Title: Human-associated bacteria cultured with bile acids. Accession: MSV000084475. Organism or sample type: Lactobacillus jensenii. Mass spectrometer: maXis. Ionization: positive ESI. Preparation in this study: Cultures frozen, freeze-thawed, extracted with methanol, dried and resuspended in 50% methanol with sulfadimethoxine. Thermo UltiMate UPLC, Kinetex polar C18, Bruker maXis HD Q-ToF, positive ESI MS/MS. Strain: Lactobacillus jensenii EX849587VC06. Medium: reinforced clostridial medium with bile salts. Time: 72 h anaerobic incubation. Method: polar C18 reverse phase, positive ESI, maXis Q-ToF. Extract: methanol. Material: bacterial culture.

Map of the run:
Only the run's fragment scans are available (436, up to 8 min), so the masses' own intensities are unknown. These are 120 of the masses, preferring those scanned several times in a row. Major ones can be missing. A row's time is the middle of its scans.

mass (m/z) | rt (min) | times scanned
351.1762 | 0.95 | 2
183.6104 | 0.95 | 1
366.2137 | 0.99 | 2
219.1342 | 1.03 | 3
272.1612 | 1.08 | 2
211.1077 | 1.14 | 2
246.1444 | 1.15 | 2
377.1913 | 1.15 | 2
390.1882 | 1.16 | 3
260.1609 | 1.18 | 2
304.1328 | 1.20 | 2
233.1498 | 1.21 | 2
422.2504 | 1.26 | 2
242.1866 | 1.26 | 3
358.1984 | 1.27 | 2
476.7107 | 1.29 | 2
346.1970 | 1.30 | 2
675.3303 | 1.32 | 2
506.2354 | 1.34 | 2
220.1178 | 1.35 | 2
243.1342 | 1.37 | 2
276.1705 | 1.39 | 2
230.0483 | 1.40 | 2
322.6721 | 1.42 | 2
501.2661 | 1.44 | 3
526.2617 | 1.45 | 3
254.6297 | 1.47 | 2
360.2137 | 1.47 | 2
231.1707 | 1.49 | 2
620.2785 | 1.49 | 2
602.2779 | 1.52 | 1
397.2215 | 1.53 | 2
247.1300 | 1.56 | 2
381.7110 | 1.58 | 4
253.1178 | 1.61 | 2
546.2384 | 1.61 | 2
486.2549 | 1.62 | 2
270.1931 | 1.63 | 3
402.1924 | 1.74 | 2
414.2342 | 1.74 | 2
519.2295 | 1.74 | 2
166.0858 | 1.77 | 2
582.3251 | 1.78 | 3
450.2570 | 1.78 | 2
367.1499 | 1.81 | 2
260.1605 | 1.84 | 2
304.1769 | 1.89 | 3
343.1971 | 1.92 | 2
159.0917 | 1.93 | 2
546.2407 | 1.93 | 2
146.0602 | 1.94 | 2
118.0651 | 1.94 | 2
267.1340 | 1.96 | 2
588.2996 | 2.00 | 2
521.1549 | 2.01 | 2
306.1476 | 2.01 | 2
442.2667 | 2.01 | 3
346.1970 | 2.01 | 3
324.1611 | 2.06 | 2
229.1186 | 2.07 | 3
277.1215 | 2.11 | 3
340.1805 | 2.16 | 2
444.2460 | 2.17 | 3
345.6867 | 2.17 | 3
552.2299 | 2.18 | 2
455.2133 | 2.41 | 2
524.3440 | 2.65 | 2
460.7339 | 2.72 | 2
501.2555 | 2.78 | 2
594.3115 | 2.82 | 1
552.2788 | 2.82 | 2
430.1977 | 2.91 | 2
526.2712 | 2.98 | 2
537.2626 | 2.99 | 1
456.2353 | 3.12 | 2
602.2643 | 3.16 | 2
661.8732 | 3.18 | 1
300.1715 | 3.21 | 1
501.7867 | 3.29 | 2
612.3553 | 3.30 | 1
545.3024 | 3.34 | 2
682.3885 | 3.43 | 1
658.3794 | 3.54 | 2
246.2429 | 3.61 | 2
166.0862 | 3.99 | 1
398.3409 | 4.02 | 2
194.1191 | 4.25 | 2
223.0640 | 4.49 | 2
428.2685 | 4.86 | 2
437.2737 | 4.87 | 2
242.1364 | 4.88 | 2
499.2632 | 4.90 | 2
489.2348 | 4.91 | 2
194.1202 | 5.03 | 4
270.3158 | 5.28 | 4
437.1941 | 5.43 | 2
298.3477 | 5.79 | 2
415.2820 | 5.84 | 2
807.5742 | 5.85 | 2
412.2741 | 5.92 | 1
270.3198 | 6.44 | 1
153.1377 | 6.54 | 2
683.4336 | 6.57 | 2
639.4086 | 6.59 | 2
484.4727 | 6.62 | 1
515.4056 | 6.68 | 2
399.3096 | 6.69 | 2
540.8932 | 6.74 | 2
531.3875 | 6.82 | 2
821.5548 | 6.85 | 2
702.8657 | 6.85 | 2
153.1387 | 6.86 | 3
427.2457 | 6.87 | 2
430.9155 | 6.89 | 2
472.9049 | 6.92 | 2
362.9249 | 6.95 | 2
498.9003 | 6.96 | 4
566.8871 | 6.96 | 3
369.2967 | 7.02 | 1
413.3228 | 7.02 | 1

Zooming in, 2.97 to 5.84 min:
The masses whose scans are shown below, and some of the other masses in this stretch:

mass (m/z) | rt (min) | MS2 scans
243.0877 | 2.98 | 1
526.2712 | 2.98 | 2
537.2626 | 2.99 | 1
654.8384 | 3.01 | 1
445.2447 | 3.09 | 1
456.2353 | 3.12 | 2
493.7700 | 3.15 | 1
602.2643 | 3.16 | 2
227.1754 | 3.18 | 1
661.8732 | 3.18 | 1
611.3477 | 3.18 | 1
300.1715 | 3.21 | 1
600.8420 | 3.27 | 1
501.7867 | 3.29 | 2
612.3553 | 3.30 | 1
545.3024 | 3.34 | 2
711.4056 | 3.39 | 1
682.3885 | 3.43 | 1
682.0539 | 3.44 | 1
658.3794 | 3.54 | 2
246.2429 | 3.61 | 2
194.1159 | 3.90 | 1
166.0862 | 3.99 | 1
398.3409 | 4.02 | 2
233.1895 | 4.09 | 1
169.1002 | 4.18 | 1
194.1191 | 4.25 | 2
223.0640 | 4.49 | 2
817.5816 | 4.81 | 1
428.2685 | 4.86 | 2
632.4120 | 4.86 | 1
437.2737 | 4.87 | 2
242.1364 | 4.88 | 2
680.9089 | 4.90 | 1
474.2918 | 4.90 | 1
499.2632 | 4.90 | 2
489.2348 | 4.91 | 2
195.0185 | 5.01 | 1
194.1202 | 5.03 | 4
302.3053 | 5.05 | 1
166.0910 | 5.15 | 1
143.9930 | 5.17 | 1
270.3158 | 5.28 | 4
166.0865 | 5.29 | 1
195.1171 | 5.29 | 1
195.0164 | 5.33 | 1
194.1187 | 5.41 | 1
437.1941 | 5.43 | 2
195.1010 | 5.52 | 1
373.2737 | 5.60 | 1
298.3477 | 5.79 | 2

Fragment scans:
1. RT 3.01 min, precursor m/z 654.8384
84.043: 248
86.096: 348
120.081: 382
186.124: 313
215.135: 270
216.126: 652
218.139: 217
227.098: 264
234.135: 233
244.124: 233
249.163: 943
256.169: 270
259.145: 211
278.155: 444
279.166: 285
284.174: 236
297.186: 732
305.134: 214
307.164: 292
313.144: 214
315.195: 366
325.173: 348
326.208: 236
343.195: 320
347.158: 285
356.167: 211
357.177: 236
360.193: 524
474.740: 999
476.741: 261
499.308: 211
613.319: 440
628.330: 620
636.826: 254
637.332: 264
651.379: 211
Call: Losses from the precursor: H2O to 636.826. By mass alone: 120.081 C8H10N+, 86.096 C5H12N+. Possible markers: 120.081 (phenylalanine immonium), 86.096 (leucine or isoleucine immonium).

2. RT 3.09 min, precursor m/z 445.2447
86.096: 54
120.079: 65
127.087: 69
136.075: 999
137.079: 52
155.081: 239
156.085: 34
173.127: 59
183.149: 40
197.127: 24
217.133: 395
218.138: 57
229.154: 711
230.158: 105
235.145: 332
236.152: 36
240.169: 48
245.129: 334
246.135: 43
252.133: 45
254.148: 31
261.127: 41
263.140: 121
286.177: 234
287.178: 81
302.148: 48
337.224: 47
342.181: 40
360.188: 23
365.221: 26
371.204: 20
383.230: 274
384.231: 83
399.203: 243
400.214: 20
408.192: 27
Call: Losses from the precursor: C2H6O to 399.203. By mass alone: 127.087 C6H11N2O+, 86.096 C5H12N+. Tentative formulas, best first: C23H33N4O5+ 0.20.

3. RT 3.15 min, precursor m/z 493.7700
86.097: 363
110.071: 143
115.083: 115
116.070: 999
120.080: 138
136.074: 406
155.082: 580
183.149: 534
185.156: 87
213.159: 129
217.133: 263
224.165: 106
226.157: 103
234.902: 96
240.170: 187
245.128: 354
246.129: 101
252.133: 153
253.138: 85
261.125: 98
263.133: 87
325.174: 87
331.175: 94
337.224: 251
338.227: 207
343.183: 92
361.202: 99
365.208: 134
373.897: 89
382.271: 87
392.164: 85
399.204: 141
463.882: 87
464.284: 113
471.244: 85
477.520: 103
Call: By mass alone: 120.080 C8H10N+, 116.070 C5H10NO2+, 86.097 C5H12N+. Possible markers: 86.097 (leucine or isoleucine immonium).

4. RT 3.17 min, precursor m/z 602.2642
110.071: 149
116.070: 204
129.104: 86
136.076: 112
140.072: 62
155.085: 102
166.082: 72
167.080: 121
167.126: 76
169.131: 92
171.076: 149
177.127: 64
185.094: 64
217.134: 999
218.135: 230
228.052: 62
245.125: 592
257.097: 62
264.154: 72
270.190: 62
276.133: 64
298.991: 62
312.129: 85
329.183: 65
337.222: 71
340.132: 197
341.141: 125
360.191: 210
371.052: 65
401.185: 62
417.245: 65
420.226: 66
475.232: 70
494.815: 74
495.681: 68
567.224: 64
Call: Likely formula C29H39N5O7S ([M+H]+, ion C29H40N5O7S+). This scan alone may not settle the call. (p = 0.86).
Peaks: 110.071: C5H8N3+ | 116.070: C5H10NO2+ | 136.076: C8H10NO+ | 155.085: C12H11+ | 166.082: C4H12N3O4+ | 167.080: C6H9N5O+• | 171.076: C7H11N2O3+ | 177.127: C12H17O+ | 217.134: C13H17N2O+ | 245.125: C9H17N4O4+ | 257.097: C19H13O+ | 270.190: C15H28NOS+ | 276.133: C14H18N3O3+ | 340.132: C15H22N3O4S+ | 341.141: C17H25O5S+ | 417.245: C25H37O3S+ | 475.232: C27H31N4O4+ | 567.224: C29H35N4O6S+ loss of H2O + NH3
Candidates for C29H39N5O7S [M+H]+, with the chance of each: CSCCC(NC(=O)C1CCC(=O)N1)C(=O)N1CCCC1C(=O)NC(Cc1ccccc1)C(=O)N1CCCC1C(=O)O (in silico), p=18% | something else, p=82%

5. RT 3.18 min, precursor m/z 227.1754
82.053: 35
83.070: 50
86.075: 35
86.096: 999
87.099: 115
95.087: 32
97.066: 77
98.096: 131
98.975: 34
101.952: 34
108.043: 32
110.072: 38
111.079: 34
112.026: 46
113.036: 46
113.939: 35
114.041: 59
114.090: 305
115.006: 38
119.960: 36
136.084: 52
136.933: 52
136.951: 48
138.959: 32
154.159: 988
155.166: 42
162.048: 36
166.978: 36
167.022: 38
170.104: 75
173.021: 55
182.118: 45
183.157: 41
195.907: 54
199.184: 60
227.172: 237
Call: Likely formula C12H22N2O2 ([M+H]+, ion C12H23N2O2+). This scan alone may not settle the call. (p = 0.73).
Peaks: 86.096: C5H12N+ | 98.096: C6H12N+ | 114.090: C6H12NO+ | 154.159: C10H20N+ loss of C2H3NO2 | 182.118: C10H16NO2+ loss of C2H7N
Candidates, with the chance of each: Cyclo(L-leucyl-leucyl), CC(C)CC1NC(=O)C(CC(C)C)NC1=O as [M+H]+, p=6% | Leucylleucine, CC(C)CC(N)C(=O)NC(CC(C)C)C(=O)O as [M+H-H2O]+, p=5% | something else, p=89%

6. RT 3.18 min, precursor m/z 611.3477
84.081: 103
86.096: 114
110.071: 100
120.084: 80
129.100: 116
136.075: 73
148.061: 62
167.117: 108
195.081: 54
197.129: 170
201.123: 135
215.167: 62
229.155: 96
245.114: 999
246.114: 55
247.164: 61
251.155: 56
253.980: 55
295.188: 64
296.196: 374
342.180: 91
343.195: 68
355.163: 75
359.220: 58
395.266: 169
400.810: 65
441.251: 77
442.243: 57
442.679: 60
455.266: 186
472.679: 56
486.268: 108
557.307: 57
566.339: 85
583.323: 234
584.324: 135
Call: By mass alone: 86.096 C5H12N+, 84.081 C5H10N+.

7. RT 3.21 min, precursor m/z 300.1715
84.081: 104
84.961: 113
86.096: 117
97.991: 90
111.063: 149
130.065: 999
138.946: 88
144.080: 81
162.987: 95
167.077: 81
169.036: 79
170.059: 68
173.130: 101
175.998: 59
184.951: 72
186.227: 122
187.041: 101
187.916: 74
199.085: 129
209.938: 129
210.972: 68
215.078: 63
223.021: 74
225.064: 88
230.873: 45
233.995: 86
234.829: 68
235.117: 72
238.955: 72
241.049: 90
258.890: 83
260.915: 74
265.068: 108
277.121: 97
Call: Tentative composition C17H22N3O2+. (p = 0.53).
Peaks: 84.081: C5H10N+ | 86.096: C5H12N+ | 130.065: C9H8N+ | 170.059: C11H8NO+

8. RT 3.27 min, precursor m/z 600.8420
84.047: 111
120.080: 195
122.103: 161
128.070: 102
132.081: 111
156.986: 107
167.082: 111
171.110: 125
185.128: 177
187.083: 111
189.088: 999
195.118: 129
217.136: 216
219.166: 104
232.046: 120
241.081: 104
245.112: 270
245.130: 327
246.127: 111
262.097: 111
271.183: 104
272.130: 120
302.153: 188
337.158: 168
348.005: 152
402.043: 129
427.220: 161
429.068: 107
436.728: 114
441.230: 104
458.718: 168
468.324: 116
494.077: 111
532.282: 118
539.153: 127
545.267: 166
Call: By mass alone: 132.081 C9H10N+, 120.080 C8H10N+. Possible markers: 120.080 (phenylalanine immonium).

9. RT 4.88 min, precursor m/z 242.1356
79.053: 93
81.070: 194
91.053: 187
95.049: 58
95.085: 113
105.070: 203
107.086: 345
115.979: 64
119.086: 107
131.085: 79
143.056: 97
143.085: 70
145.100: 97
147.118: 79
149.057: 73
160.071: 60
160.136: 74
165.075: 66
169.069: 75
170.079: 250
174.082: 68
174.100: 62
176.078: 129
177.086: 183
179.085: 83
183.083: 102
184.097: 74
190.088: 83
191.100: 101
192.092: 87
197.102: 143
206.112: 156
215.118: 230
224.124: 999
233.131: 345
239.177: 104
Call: Losses from the precursor: H2O to 224.124.

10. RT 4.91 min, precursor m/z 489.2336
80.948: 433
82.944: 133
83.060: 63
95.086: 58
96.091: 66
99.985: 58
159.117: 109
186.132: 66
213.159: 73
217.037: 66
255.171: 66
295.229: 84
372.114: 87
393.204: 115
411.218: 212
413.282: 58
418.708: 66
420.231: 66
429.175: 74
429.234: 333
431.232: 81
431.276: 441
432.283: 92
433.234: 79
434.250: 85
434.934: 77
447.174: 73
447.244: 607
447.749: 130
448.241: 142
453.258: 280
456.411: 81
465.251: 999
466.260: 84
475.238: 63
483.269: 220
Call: Losses from the precursor: HCl to 453.258. By mass alone: 159.117 C12H15+, 95.086 C7H11+, 83.060 C4H7N2+.

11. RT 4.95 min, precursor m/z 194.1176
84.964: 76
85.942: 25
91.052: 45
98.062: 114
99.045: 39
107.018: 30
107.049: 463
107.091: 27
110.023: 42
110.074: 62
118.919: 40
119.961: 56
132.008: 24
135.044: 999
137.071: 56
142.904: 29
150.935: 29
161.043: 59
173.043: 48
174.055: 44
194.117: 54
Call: The ion is C11H16NO2+. This scan alone may not settle the call. (p = 0.97).
Peaks: 107.049: C7H7O+ loss of C4H9NO | 110.023: C5H4NO2+ loss of C6H12 | 135.044: C8H7O2+ loss of C3H9N | 194.117: C11H16NO2+ (precursor)

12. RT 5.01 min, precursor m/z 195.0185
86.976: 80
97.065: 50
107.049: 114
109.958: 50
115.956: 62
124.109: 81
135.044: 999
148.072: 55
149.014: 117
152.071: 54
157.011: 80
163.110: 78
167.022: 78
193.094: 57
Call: No annotation.

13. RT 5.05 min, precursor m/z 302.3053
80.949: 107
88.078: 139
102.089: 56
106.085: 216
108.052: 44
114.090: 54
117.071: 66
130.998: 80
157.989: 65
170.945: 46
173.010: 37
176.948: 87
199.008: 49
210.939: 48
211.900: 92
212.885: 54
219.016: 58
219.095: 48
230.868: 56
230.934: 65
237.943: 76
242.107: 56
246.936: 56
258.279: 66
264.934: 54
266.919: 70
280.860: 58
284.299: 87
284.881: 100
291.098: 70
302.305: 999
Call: Tentative composition C18H40NO2+.

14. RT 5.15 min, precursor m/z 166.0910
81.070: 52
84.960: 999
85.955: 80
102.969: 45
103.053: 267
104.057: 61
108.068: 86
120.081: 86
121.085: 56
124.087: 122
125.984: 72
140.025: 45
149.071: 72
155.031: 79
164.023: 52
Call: Unassigned.

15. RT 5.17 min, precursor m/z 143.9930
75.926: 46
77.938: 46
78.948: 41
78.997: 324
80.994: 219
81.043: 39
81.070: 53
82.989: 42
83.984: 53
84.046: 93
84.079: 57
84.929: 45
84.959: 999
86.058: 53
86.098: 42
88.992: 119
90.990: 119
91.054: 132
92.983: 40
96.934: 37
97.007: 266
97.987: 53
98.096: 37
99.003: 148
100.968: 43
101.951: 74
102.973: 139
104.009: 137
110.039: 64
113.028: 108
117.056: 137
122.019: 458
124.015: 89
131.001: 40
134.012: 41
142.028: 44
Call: Unknown.

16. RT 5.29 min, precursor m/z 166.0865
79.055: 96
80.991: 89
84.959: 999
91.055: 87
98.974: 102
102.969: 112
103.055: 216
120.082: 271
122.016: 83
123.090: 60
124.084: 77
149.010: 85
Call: Tentative composition C9H12NO2+. This scan alone may not settle the call. Much of the strong signal is not assigned to this ion.

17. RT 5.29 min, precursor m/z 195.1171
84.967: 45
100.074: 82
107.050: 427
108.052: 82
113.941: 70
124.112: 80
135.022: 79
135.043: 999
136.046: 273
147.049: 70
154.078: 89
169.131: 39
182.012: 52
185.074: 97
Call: No confident match or formula.

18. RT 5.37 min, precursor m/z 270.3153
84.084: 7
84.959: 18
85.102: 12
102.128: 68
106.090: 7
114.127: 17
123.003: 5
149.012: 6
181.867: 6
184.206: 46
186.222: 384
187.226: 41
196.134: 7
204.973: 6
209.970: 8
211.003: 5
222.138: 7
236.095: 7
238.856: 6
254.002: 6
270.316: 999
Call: The ion is C18H40N+. This scan alone may not settle the call. (p = 0.97).
Peaks: 102.128: C6H16N+ | 114.127: C7H16N+ | 184.206: C12H26N+ loss of C6H14 | 186.222: C12H28N+ loss of C6H12 | 270.316: C18H40N+ (precursor)

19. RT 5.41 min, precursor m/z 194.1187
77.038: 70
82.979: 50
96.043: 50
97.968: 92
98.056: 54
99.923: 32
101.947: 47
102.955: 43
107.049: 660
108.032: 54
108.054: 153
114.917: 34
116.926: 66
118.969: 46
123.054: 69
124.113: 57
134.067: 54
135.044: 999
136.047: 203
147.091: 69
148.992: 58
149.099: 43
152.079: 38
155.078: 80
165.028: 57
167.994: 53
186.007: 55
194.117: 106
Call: The ion is C11H16NO2+. This scan alone may not settle the call. (p = 0.94).
Peaks: 77.038: C6H5+ | 107.049: C7H7O+ loss of C4H9NO | 135.044: C8H7O2+ loss of C3H9N | 194.117: C11H16NO2+ (precursor)
Candidates, with the chance of each: (4-carboxyphenyl)methyl-trimethylazanium, C[N+](C)(C)Cc1ccc(C(=O)O)cc1 as [M]+, p=11% | 2-phenyl-2-(trimethylazaniumyl)acetate, C[N+](C)(C)C(C(=O)[O-])c1ccccc1 as [M+H]+, p=3% | C[N+](C)(C)CC(=O)c1ccc(O)cc1 as [M]+ (in silico), p=3% | something else, p=83%

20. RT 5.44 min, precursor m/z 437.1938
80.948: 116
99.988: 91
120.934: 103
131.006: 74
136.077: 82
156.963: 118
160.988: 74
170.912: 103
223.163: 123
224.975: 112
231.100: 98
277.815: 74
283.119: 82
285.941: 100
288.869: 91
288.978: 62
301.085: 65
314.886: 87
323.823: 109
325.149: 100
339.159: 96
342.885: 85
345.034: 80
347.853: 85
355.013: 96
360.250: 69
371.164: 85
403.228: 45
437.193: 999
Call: Tentative composition C24H30NaO6+. This scan alone may not settle the call.

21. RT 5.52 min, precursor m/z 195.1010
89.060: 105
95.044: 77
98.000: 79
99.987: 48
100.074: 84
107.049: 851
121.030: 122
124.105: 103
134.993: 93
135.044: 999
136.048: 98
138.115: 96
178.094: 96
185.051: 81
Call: Likely formula C11H14O3 ([M+H]+, ion C11H15O3+). This scan alone may not settle the call. (p = 0.92).
Peaks: 107.049: C7H7O+ loss of C4H8O2 | 135.044: C8H7O2+ loss of C3H8O
Candidates for C11H14O3 [M+H]+, with the chance of each: Ethyl 4-ethoxybenzoate, CCOC(=O)c1ccc(OCC)cc1, p=16% | 1-(4-ethoxyphenyl)-2-methoxyethanone, CCOc1ccc(C(=O)COC)cc1, p=3% | something else, p=81%

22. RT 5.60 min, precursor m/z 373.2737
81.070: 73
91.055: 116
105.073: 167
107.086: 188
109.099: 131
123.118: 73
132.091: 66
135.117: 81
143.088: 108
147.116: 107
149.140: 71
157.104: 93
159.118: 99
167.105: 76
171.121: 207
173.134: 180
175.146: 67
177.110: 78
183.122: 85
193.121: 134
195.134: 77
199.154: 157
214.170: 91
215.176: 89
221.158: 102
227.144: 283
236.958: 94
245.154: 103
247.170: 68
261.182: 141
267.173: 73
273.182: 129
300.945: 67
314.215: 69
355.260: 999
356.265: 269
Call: The ion is C24H37O3+.

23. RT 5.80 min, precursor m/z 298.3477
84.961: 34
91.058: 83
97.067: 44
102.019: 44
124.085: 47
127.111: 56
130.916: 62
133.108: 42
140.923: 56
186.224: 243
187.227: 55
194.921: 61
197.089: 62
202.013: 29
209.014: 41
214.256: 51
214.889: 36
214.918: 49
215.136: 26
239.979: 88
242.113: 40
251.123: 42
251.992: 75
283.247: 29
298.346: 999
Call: The ion is C20H44N+. This scan alone may not settle the call.

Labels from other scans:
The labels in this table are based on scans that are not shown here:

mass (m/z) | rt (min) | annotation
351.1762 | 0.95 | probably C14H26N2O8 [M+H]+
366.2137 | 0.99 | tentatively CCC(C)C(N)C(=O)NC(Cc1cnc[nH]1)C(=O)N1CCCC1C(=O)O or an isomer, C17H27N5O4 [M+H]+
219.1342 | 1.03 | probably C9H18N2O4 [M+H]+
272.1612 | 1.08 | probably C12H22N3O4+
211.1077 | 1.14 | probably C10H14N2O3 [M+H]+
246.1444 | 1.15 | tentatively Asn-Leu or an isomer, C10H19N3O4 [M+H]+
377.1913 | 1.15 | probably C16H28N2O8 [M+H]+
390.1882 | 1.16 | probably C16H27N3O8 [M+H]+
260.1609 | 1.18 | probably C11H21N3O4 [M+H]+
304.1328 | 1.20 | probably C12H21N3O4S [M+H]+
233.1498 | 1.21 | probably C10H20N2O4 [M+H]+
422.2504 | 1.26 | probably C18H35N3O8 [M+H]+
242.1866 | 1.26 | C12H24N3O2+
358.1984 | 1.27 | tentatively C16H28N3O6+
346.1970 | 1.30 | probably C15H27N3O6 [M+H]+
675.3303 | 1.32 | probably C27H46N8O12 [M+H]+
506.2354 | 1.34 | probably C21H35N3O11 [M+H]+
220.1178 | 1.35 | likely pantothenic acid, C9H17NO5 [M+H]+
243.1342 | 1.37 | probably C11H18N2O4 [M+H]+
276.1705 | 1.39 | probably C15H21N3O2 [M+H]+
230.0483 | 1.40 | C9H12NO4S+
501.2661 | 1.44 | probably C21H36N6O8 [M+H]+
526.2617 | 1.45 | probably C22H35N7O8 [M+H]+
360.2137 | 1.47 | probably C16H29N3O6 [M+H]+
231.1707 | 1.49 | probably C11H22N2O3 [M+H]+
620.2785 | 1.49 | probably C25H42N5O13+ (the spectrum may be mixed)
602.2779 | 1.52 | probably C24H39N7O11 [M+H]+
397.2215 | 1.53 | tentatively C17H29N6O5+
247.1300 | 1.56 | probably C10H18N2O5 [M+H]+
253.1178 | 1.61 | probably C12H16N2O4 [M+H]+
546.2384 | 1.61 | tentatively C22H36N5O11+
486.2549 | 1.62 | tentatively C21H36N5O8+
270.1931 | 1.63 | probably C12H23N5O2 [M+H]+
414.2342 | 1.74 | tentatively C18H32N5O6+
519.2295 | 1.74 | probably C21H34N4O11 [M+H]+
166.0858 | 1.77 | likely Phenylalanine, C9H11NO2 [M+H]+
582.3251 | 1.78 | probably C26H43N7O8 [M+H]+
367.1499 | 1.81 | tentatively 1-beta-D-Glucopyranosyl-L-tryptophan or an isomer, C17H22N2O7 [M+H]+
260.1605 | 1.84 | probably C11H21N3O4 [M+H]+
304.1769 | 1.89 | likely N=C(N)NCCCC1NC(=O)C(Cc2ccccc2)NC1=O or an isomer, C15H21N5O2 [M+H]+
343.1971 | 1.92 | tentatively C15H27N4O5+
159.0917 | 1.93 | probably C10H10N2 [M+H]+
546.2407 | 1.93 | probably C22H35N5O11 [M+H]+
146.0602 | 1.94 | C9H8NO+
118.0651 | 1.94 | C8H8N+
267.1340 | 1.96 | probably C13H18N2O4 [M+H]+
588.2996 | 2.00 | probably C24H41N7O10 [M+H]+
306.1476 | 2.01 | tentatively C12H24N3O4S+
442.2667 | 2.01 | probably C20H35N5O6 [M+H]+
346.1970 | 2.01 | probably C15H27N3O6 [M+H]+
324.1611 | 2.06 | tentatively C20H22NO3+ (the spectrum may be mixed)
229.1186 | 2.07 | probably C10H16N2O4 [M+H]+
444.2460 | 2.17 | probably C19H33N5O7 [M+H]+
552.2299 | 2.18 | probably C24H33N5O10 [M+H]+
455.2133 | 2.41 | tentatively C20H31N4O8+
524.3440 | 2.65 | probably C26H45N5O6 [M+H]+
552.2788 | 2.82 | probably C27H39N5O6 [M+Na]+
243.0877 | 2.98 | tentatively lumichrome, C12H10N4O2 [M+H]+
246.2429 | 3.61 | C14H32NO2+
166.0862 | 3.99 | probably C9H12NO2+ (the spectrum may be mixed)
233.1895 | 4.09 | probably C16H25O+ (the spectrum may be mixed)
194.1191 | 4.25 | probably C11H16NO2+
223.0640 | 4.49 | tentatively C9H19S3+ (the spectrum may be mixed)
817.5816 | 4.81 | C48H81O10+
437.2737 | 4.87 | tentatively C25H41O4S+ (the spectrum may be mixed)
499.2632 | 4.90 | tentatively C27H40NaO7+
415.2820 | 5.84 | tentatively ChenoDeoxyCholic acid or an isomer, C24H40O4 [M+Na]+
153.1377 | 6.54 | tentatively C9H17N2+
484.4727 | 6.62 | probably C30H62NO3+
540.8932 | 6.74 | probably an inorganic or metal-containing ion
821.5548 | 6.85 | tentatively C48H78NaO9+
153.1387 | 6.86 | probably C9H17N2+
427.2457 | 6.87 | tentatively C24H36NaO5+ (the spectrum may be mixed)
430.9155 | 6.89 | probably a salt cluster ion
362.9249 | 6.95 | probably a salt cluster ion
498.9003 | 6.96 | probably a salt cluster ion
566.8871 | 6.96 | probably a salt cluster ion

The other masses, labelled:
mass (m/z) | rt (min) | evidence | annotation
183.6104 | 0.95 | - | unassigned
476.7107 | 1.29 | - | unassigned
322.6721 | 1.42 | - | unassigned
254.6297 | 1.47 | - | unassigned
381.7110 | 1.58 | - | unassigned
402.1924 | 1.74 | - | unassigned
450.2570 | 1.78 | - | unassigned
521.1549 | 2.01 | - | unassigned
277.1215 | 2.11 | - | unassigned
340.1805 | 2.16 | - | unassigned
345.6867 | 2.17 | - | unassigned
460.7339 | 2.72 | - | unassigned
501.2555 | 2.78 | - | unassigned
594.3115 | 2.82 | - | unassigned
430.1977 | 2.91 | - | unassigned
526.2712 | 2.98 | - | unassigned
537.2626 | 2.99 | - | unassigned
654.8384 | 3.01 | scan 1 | unassigned
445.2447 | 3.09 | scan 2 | unassigned
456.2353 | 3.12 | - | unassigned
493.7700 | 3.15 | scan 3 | unassigned
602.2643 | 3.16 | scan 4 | probably C29H39N5O7S [M+H]+
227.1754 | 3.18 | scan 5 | probably C12H22N2O2 [M+H]+
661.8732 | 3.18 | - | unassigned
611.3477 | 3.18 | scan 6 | unassigned
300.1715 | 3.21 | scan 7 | tentatively C17H22N3O2+
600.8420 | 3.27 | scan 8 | unassigned
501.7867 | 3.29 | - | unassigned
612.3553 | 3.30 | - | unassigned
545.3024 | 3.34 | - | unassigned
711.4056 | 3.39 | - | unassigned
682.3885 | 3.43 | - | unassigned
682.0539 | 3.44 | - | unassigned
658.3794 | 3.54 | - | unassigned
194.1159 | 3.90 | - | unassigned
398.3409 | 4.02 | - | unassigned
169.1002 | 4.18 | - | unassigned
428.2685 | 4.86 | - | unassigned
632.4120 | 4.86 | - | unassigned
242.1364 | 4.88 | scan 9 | unassigned
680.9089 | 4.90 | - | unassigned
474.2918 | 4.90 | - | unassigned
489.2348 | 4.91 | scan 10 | unassigned
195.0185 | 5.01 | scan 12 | unassigned
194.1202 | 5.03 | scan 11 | probably C11H16NO2+
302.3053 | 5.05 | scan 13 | tentatively C18H40NO2+
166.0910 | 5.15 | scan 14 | unassigned
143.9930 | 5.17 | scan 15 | unassigned
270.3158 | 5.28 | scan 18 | probably C18H40N+
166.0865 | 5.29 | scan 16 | tentatively C9H12NO2+ (the spectrum may be mixed)
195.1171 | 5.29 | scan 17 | unassigned
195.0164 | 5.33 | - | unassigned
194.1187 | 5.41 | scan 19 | probably C11H16NO2+
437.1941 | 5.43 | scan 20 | tentatively C24H30NaO6+
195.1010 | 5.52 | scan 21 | probably C11H14O3 [M+H]+
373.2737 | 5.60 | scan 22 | probably C24H37O3+
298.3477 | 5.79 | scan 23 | probably C20H44N+
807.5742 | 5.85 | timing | probably [2M+Na]+ of the molecule that gives 415.2820 (tentatively ChenoDeoxyCholic acid or an isomer)
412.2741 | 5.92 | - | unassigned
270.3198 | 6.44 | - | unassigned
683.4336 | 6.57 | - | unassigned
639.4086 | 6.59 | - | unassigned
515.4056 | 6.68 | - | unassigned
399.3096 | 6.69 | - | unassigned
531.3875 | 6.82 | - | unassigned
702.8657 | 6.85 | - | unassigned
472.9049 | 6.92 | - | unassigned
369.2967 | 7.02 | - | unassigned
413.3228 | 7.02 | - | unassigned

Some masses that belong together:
- At 5.84 min, 2 masses probably come from one molecule, tentatively ChenoDeoxyCholic acid or an isomer (C24H40O4): 415.2820 [M+Na]+ and 807.5742 [2M+Na]+.